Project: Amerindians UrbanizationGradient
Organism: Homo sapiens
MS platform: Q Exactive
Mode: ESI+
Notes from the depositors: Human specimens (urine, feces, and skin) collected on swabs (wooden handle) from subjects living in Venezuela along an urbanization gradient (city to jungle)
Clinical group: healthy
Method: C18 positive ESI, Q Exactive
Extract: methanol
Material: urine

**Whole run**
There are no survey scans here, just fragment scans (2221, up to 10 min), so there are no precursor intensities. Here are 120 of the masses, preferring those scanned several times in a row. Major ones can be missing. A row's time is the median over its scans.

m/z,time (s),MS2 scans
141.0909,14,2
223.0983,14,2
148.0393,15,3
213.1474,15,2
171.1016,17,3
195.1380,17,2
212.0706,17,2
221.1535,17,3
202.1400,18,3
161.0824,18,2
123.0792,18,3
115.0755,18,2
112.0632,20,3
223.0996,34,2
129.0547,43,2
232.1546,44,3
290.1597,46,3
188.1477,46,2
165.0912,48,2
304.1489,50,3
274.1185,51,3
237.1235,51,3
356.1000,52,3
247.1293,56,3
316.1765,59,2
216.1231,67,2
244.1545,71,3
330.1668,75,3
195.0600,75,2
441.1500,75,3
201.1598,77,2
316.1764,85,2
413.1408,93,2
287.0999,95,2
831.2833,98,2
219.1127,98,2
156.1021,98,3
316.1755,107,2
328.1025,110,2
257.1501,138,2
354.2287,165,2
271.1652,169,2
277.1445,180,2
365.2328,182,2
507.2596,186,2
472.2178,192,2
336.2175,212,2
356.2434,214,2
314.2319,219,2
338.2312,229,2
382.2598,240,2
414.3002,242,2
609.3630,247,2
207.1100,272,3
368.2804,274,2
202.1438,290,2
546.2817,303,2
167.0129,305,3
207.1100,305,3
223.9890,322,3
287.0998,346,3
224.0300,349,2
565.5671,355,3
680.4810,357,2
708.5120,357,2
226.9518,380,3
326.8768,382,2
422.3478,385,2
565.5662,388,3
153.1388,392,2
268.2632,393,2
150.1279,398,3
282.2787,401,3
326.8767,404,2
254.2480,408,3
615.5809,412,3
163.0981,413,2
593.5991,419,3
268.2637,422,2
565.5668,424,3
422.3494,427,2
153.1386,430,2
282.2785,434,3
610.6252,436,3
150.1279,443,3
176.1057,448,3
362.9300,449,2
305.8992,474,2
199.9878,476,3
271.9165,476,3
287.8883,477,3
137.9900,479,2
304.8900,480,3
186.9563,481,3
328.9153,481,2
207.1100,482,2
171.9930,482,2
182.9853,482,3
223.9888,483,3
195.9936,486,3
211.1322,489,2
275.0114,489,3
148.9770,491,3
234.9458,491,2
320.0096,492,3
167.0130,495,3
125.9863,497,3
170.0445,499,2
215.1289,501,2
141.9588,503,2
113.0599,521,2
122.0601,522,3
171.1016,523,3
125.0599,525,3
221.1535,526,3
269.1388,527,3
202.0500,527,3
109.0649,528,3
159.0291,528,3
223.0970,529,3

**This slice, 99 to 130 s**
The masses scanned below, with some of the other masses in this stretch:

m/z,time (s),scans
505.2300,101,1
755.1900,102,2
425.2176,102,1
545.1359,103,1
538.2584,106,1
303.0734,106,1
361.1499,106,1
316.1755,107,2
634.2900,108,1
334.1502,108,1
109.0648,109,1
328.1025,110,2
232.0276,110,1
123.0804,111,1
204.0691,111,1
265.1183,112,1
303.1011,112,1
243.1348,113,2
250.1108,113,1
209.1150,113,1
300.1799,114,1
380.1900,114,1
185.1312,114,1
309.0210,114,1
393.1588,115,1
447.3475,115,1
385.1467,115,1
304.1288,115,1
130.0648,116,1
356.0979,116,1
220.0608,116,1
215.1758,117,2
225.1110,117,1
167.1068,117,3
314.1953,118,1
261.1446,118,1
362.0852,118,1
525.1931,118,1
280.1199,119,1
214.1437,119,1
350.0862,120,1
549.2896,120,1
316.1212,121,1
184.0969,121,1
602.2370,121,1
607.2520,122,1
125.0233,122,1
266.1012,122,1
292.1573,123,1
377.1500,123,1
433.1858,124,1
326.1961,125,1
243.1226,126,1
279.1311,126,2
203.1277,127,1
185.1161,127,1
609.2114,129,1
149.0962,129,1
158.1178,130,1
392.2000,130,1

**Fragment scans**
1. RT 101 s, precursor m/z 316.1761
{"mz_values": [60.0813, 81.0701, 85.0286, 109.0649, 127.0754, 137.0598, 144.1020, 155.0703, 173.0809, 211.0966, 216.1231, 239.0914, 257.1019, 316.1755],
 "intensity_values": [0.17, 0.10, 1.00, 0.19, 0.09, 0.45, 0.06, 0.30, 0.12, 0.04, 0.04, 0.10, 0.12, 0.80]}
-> CAR 8:2;O2, C15H25NO6, [M+H]+; acylcarnitine by its class-specific fragments.
Peak formulas, by exact mass: 60.0813 C3H10N+ | 81.0701 C6H9+ | 85.0286 C4H5O2+ | 109.0649 C7H9O+ | 127.0754 C7H11O2+ | 137.0598 C8H9O2+ | 144.1020 C7H14NO2+ | 155.0703 C8H11O3+ | 173.0809 C8H13O4+ | 211.0966 C11H15O4+ | 239.0914 C12H15O5+ | 257.1019 C12H17O6+ | 316.1755 C15H26NO6+ (precursor)

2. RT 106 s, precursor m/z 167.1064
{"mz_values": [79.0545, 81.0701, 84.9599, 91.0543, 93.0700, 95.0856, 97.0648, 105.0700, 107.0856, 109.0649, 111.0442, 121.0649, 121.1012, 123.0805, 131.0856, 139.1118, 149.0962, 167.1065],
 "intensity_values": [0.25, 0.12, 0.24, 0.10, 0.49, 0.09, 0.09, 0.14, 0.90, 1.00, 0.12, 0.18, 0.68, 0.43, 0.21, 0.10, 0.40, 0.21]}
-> Ion formula C10H15O2+; adduct and structure open.
Peak formulas, by exact mass: 79.0545 C6H7+ | 81.0701 C6H9+ | 91.0543 C7H7+ | 93.0700 C7H9+ | 95.0856 C7H11+ | 97.0648 C6H9O+ | 105.0700 C8H9+ | 107.0856 C8H11+ | 109.0649 C7H9O+ | 111.0442 C6H7O2+ | 121.0649 C8H9O+ | 121.1012 C9H13+ | 123.0805 C8H11O+ | 131.0856 C10H11+ | 139.1118 C9H15O+ | 149.0962 C10H13O+ | 167.1065 C10H15O2+ (precursor)

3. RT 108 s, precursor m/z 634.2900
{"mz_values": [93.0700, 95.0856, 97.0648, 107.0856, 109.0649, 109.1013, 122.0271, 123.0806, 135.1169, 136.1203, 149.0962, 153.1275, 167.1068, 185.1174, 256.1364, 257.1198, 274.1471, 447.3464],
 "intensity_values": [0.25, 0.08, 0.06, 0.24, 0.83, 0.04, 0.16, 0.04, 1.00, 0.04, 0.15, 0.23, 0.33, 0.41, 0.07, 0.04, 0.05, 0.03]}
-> Formula candidates: C29H48NO12S+ 0.51. Assuming C29H48NO12S+: assigned ions: 274.1471 C13H24NO3S+, 256.1364 C13H22NO2S+, 185.1174 C10H17O3+, 167.1068 C10H15O2+, 153.1275 C10H17O+, 149.0962 C10H13O+, 135.1169 C10H15+, 123.0806 C8H11O+, 122.0271 C3H8NO2S+, 109.0649 C7H9O+, 107.0856 C8H11+, 97.0648 C6H9O+, 95.0856 C7H11+, 93.0700 C7H9+.

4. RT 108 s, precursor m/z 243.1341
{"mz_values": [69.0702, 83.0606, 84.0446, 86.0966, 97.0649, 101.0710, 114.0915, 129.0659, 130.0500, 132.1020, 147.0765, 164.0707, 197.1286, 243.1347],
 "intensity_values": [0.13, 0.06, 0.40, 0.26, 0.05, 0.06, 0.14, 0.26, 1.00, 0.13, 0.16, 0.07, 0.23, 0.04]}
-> C11H19N2O4+; most likely C11H18N2O4 as [M+H]+. No structure assigned. Class: Carboxylic acids and derivatives.
Peak formulas, by exact mass: 69.0702 C5H9+ | 83.0606 C4H7N2+ | 84.0446 C4H6NO+ | 86.0966 C5H12N+ | 97.0649 C6H9O+ | 101.0710 C4H9N2O+ | 114.0915 C6H12NO+ | 129.0659 C5H9N2O2+ | 130.0500 C5H8NO3+ | 132.1020 C6H14NO2+ | 147.0765 C5H11N2O3+ | 164.0707 C9H10NO2+ | 197.1286 C10H17N2O2+ | 243.1347 C11H19N2O4+ (precursor)

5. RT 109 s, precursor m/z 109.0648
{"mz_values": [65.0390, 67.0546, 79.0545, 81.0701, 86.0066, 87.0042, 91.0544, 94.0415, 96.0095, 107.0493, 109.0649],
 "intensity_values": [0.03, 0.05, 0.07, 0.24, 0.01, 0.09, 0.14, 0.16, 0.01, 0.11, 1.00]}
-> Ion formula C7H9O+; adduct and structure open.
Peak formulas, by exact mass: 65.0390 C5H5+ | 67.0546 C5H7+ | 79.0545 C6H7+ | 81.0701 C6H9+ | 91.0544 C7H7+ | 94.0415 C6H6O+• | 109.0649 C7H9O+ (precursor)

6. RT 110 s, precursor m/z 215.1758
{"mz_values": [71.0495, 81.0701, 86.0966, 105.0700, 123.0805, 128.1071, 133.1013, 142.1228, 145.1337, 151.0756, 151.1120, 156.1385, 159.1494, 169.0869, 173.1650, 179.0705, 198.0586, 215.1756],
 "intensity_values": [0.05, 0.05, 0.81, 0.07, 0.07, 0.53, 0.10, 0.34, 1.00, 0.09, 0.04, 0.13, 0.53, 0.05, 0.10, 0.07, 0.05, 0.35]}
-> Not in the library, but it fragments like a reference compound (CCC(=O)NCCCCCNC(C)=O) offset by +14.0157 = +CH2. Formula C11H22N2O2, [M+H]+. Suggests one more CH2 (methylated form or homolog). The formula is firmer than the structure.
Peak formulas, by exact mass: 71.0495 C4H7O+ | 86.0966 C5H12N+ | 128.1071 C7H14NO+ | 142.1228 C8H16NO+ | 145.1337 C7H17N2O+ | 156.1385 C9H18NO+ | 159.1494 C8H19N2O+ | 173.1650 C9H21N2O+ | 215.1756 C11H23N2O2+ (precursor)

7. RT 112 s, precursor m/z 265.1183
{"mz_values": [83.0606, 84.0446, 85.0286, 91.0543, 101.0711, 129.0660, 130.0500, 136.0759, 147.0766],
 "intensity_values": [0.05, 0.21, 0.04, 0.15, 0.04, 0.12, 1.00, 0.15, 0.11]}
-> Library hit: Phenylacetylglutamine; C13H16N2O4; [M+H]+; NC(=O)CCC(NC(=O)Cc1ccccc1)C(=O)O.
Peak formulas, by exact mass: 83.0606 C4H7N2+ | 84.0446 C4H6NO+ | 91.0543 C7H7+ benzyl/tropylium | 101.0711 C4H9N2O+ | 129.0660 C5H9N2O2+ | 130.0500 C5H8NO3+ from *C(CCC(N)=O)C(=O)O | 136.0759 C8H10NO+ from *NC(=O)Cc1ccccc1 | 147.0766 C5H11N2O3+ from *NC(CCC(N)=O)C(=O)O

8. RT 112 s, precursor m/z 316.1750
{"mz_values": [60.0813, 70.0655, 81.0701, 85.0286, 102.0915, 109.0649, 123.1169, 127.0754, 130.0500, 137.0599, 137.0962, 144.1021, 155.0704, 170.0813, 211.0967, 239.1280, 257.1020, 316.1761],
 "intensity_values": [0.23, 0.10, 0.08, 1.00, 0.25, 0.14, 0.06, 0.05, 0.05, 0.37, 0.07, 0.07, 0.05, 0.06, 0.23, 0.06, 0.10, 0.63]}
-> Fragments are those of a acylcarnitine. Mass fits CAR 8:2;O2, C15H25NO6, as [M+H]+.
Peak formulas, by exact mass: 60.0813 C3H10N+ | 70.0655 C4H8N+ | 81.0701 C6H9+ | 85.0286 C4H5O2+ | 102.0915 C5H12NO+ | 109.0649 C7H9O+ | 123.1169 C9H15+ | 127.0754 C7H11O2+ | 130.0500 C5H8NO3+ | 137.0599 C8H9O2+ | 137.0962 C9H13O+ | 144.1021 C7H14NO2+ | 155.0704 C8H11O3+ | 170.0813 C8H12NO3+ | 211.0967 C11H15O4+ | 239.1280 C13H19O4+ | 257.1020 C12H17O6+ | 316.1761 C15H26NO6+ (precursor)

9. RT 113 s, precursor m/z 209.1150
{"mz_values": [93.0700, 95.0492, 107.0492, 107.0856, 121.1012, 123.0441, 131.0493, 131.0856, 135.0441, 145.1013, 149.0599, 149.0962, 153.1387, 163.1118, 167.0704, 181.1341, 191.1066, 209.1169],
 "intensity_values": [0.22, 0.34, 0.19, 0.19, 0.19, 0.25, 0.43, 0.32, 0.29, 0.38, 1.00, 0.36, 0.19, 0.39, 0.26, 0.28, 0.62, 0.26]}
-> Unassigned.

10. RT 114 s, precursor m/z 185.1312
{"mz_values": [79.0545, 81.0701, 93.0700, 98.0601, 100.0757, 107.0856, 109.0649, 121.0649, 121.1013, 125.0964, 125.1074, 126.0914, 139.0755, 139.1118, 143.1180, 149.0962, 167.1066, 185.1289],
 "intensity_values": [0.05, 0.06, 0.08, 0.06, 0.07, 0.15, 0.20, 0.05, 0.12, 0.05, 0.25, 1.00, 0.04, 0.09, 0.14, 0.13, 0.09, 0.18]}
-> C9H17N2O2+; most likely C9H16N2O2 as [M+H]+. No structure assigned.
Peak formulas, by exact mass: 79.0545 C6H7+ | 81.0701 C6H9+ | 93.0700 C7H9+ | 98.0601 C5H8NO+ | 100.0757 C5H10NO+ | 107.0856 C8H11+ | 109.0649 C7H9O+ | 121.0649 C8H9O+ | 125.0964 C8H13O+ | 125.1074 C7H13N2+ | 126.0914 C7H12NO+ | 139.0755 C8H11O2+ | 143.1180 C7H15N2O+ | 185.1289 C9H17N2O2+ (precursor)

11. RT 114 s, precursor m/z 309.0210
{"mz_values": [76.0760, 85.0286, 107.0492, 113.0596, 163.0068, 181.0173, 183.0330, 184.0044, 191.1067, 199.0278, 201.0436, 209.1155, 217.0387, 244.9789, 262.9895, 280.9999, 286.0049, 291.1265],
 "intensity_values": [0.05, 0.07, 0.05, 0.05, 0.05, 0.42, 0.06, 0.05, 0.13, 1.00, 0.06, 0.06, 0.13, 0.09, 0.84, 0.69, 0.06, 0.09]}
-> Probably not a sample metabolite as such: calcium adduct ion, CaC11H13N2O4S+.

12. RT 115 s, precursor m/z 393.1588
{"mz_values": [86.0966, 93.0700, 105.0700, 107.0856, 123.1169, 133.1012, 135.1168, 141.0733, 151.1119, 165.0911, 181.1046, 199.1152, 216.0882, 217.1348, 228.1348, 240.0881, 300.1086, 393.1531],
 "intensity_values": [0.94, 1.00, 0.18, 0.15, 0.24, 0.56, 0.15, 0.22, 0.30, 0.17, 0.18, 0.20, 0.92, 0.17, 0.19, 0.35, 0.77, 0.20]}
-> Fragments with one fitting formula: 151.1119 C10H15O+, 135.1168 C10H15+, 133.1012 C10H13+, 123.1169 C9H15+, 107.0856 C8H11+, 105.0700 C8H9+, 93.0700 C7H9+, 86.0966 C5H12N+.

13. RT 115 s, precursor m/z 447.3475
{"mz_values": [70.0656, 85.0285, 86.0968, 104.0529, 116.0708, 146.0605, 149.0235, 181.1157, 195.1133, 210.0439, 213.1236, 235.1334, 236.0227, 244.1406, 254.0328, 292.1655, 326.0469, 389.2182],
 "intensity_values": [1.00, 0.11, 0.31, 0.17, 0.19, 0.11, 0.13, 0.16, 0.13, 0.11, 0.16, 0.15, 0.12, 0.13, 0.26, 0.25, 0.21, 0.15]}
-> Fragments with one fitting formula: 116.0708 C5H10NO2+, 86.0968 C5H12N+, 85.0285 C4H5O2+, 70.0656 C4H8N+.

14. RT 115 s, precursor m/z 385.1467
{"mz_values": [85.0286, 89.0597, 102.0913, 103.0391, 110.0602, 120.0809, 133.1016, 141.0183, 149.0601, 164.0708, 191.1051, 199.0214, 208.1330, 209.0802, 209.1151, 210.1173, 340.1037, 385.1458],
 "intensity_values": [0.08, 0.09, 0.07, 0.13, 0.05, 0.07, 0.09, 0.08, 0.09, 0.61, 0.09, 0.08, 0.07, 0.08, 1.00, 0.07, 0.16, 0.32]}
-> Ion formula probably C16H26NaO9+.
Peak formulas, by exact mass: 85.0286 C4H5O2+ | 89.0597 C4H9O2+ | 103.0391 C4H7O3+ | 133.1016 C10H13+ | 141.0183 C6H5O4+ | 149.0601 C9H9O2+ | 191.1051 C10H16NaO2+ | 199.0214 C6H8NaO6+ | 209.0802 C11H13O4+ | 209.1151 C10H18NaO3+ | 385.1458 C16H26NaO9+ (precursor)

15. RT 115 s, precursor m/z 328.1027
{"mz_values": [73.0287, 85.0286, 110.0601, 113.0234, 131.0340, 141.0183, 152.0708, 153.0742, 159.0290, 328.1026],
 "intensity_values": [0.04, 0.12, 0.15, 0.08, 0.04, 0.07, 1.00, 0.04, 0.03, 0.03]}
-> Neutral formula C14H17NO8 ([M+H]+); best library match Acetaminophen glucuronide, SMILES CC(O)=Nc1ccc(OC2OC(C(=O)O)C(O)C(O)C2O)cc1. A positional isomer or stereoisomer could give the same spectrum.
Peak formulas, by exact mass: 73.0287 C3H5O2+ | 85.0286 C4H5O2+ | 110.0601 C6H8NO+ | 113.0234 C5H5O3+ | 141.0183 C6H5O4+ | 152.0708 C8H10NO2+ | 328.1026 C14H18NO8+ (precursor)

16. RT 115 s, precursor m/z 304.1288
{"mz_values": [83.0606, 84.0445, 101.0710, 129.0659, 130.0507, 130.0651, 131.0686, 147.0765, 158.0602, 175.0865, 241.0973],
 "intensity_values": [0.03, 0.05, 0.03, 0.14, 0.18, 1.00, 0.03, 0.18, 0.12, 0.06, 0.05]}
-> [M+H]+ of C15H17N3O4, probably indol-3-ylacetylglutamine, NC(=O)CCC(NC(=O)Cc1c[nH]c2ccccc12)C(=O)O. Class: Carboxylic acids and derivatives.
Ranked candidates for C15H17N3O4 [M+H]+: indol-3-ylacetylglutamine, NC(=O)CCC(NC(=O)Cc1c[nH]c2ccccc12)C(=O)O: 0.72 | not listed: 0.28
Peak formulas, by exact mass: 84.0445 C4H6NO+ | 129.0659 C5H9N2O2+ | 130.0507 C5H8NO3+ from *C(CCC(N)=O)C(=O)O | 130.0651 C9H8N+ indolylmethyl (quinolinium) | 147.0765 C5H11N2O3+ from *NC(CCC(N)=O)C(=O)O | 158.0602 C10H8NO+ from *C(=O)Cc1c[nH]c2ccccc12 | 175.0865 C10H11N2O+ from *NC(=O)Cc1c[nH]c2ccccc12 | 241.0973 C14H13N2O2+

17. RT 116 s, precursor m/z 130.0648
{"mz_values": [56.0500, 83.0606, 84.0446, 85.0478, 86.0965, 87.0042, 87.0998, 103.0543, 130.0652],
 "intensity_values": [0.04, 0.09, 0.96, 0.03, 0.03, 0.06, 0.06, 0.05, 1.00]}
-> Ion formula C9H8N+; adduct and structure open. Another ion of the same compound would help confirm this.

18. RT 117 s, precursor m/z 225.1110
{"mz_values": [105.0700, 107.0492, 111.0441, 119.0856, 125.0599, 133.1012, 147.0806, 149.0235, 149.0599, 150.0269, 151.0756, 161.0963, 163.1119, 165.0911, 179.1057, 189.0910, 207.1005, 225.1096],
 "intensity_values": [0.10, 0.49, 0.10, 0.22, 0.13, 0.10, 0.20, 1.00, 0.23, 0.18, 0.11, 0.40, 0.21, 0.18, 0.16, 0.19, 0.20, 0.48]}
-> Ion formula C12H17O4+; adduct and structure open. This scan alone may not settle the call.
Peak formulas, by exact mass: 105.0700 C8H9+ | 107.0492 C7H7O+ | 111.0441 C6H7O2+ | 119.0856 C9H11+ | 125.0599 C7H9O2+ | 133.1012 C10H13+ | 147.0806 C10H11O+ | 149.0599 C9H9O2+ | 151.0756 C9H11O2+ | 161.0963 C11H13O+ | 163.1119 C11H15O+ | 165.0911 C10H13O2+ | 189.0910 C12H13O2+

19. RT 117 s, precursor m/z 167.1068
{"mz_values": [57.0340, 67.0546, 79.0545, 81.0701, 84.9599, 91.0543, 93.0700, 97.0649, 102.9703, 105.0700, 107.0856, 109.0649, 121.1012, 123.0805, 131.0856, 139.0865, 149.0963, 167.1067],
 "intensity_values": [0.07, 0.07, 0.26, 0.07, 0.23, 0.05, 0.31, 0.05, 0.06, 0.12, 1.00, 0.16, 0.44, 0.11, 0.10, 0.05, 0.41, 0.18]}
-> Ion formula C10H15O2+; adduct and structure open.
Peak formulas, by exact mass: 57.0340 C3H5O+ | 67.0546 C5H7+ | 79.0545 C6H7+ | 81.0701 C6H9+ | 91.0543 C7H7+ | 93.0700 C7H9+ | 97.0649 C6H9O+ | 105.0700 C8H9+ | 107.0856 C8H11+ | 109.0649 C7H9O+ | 121.1012 C9H13+ | 123.0805 C8H11O+ | 131.0856 C10H11+ | 149.0963 C10H13O+ | 167.1067 C10H15O2+ (precursor)

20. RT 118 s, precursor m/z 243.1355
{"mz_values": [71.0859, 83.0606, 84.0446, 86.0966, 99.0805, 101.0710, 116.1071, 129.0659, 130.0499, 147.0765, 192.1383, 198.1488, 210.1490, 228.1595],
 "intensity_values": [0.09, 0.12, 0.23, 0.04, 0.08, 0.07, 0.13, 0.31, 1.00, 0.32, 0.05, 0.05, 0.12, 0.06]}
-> C11H19N2O4+; most likely C11H18N2O4 as [M+H]+. No structure assigned. Class: Carboxylic acids and derivatives.
Peak formulas, by exact mass: 71.0859 C5H11+ | 83.0606 C4H7N2+ | 84.0446 C4H6NO+ | 86.0966 C5H12N+ | 99.0805 C6H11O+ | 101.0710 C4H9N2O+ | 116.1071 C6H14NO+ | 129.0659 C5H9N2O2+ | 130.0499 C5H8NO3+ | 147.0765 C5H11N2O3+

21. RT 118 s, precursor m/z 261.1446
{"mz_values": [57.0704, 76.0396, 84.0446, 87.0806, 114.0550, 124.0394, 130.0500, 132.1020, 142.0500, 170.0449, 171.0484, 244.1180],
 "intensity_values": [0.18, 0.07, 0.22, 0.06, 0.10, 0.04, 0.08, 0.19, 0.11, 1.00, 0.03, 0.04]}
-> Ion formula C11H21N2O5+; adduct and structure open. Much of the strong signal is not assigned to this ion.

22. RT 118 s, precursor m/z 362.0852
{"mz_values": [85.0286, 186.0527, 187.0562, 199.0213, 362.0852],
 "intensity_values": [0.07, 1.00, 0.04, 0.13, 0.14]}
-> C15H17NNaO8+; most likely C15H17NO8 as [M+Na]+. No structure assigned. Class: Organooxygen compounds.
Peak formulas, by exact mass: 85.0286 C4H5O2+ | 186.0527 C9H9NNaO2+ | 199.0213 C6H8NaO6+ | 362.0852 C15H17NNaO8+ (precursor)

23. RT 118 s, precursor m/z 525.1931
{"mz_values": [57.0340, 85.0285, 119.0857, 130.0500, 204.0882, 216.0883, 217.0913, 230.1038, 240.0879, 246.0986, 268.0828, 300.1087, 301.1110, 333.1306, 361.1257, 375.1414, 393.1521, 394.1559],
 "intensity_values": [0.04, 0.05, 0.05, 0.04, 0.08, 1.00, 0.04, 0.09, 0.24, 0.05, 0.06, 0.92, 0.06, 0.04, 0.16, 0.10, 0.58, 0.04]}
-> Tentatively COC(=O)NC(C(=O)OC)C(O)Cc1c(C)nc2n(C)c3c(ncn3C3OC(CO)C(O)C3O)c(=O)n12 (C21H28N6O10, [M+H]+).
Ranked candidates for C21H28N6O10 [M+H]+: COC(=O)NC(C(=O)OC)C(O)Cc1c(C)nc2n(C)c3c(ncn3C3OC(CO)C(O)C3O)c(=O)n12: 0.59 | not listed: 0.41
Peak formulas, by exact mass: 57.0340 C3H5O+ | 85.0285 C4H5O2+ | 119.0857 C9H11+ | 130.0500 C5H8NO3+ | 204.0882 C9H10N5O+ | 216.0883 C10H10N5O+ | 230.1038 C11H12N5O+ | 393.1521 C16H21N6O6+

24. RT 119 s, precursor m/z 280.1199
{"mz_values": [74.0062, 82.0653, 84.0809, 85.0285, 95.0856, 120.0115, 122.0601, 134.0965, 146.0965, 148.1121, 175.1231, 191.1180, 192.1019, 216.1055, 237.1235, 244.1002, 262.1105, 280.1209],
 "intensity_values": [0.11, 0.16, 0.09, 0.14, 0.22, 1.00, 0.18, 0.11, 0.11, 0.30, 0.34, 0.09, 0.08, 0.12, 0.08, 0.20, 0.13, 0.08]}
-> C11H22NO5S+; most likely C11H21NO5S as [M+H]+. No structure assigned.
Ranked candidates for C11H21NO5S [M+H]+: CCCCCC(O)C(SCC(N)C(=O)O)C(=O)O (in silico): 0.15 | not listed: 0.85
Peak formulas, by exact mass: 74.0062 C2H4NS+ | 82.0653 C5H8N+ | 84.0809 C5H10N+ | 85.0285 C4H5O2+ | 95.0856 C7H11+ | 120.0115 C3H6NO2S+ | 122.0601 C7H8NO+ | 134.0965 C9H12N+ | 146.0965 C10H12N+ | 148.1121 C10H14N+ | 192.1019 C11H14NO2+ | 216.1055 C10H18NO2S+ | 244.1002 C11H18NO3S+ | 262.1105 C11H20NO4S+ | 280.1209 C11H22NO5S+ (precursor)

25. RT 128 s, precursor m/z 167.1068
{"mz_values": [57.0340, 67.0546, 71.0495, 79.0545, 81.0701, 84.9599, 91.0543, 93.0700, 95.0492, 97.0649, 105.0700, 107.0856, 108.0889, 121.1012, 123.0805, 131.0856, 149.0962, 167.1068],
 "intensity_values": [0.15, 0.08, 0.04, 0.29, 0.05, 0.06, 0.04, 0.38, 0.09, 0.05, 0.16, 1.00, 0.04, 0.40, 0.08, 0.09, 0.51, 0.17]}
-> Ion formula C10H15O2+; adduct and structure open.
Peak formulas, by exact mass: 57.0340 C3H5O+ | 67.0546 C5H7+ | 79.0545 C6H7+ | 81.0701 C6H9+ | 91.0543 C7H7+ | 93.0700 C7H9+ | 95.0492 C6H7O+ | 97.0649 C6H9O+ | 105.0700 C8H9+ | 107.0856 C8H11+ | 121.1012 C9H13+ | 123.0805 C8H11O+ | 131.0856 C10H11+ | 149.0962 C10H13O+ | 167.1068 C10H15O2+ (precursor)

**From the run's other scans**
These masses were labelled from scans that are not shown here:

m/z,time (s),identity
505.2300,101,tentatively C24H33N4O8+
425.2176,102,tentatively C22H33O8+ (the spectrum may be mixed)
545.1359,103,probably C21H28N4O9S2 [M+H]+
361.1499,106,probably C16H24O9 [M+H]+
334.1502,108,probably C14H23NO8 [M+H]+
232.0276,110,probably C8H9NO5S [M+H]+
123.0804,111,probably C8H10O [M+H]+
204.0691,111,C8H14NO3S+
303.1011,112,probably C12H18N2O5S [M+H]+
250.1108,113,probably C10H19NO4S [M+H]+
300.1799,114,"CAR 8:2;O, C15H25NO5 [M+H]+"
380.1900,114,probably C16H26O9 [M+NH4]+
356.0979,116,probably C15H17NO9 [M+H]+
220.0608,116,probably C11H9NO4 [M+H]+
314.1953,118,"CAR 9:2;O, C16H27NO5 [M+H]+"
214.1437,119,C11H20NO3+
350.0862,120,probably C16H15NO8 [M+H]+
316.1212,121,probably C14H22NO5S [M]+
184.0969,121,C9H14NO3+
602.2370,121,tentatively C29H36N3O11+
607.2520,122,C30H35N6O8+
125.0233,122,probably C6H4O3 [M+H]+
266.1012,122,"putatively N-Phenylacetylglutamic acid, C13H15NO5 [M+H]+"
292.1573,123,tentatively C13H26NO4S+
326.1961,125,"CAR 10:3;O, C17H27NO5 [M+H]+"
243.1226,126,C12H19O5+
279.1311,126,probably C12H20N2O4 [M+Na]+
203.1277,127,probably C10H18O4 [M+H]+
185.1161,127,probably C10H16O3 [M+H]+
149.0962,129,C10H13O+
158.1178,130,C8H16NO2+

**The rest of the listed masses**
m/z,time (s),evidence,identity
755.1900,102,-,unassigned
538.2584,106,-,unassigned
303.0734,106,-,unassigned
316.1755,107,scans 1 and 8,"CAR 8:2;O2, C15H25NO6 [M+H]+"
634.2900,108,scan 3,unassigned
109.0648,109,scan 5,C7H9O+
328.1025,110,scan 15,"putatively Acetaminophen glucuronide or an isomer, C14H17NO8 [M+H]+"
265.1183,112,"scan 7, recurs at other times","putatively Phenylacetylglutamine, C13H16N2O4 [M+H]+ (perhaps background, or a peak's tail)"
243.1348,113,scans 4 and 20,probably C11H18N2O4 [M+H]+
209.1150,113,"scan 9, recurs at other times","unassigned (perhaps background, or a peak's tail)"
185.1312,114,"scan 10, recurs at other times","probably C9H16N2O2 [M+H]+ (perhaps background, or a peak's tail)"
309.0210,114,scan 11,probably a calcium adduct ion
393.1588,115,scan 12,unassigned
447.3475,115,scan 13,unassigned
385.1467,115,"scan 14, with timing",probably [M+Na]+ of the molecule that gives 380.1900 (C16H26O9)
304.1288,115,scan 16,"likely indol-3-ylacetylglutamine, C15H17N3O4 [M+H]+"
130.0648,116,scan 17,probably C9H8N+
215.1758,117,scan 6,probably C11H22N2O2 [M+H]+
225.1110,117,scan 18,probably C12H17O4+
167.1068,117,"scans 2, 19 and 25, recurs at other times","C10H15O2+ (perhaps background, or a peak's tail)"
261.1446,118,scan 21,probably C11H21N2O5+ (the spectrum may be mixed)
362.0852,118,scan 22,probably C15H17NO8 [M+Na]+
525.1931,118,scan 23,"tentatively COC(=O)NC(C(=O)OC)C(O)Cc1c(C)nc2n(C)c3c(ncn3C3OC(CO)C(O)C3O)c(=O)n12, C21H28N6O10 [M+H]+"
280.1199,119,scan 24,probably C11H21NO5S [M+H]+
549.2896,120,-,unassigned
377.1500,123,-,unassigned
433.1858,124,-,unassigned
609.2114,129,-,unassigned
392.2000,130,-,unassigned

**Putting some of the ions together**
- At 114 s, 2 masses probably come from one molecule, C16H26O9: 380.1900 [M+NH4]+ and 385.1467 [M+Na]+.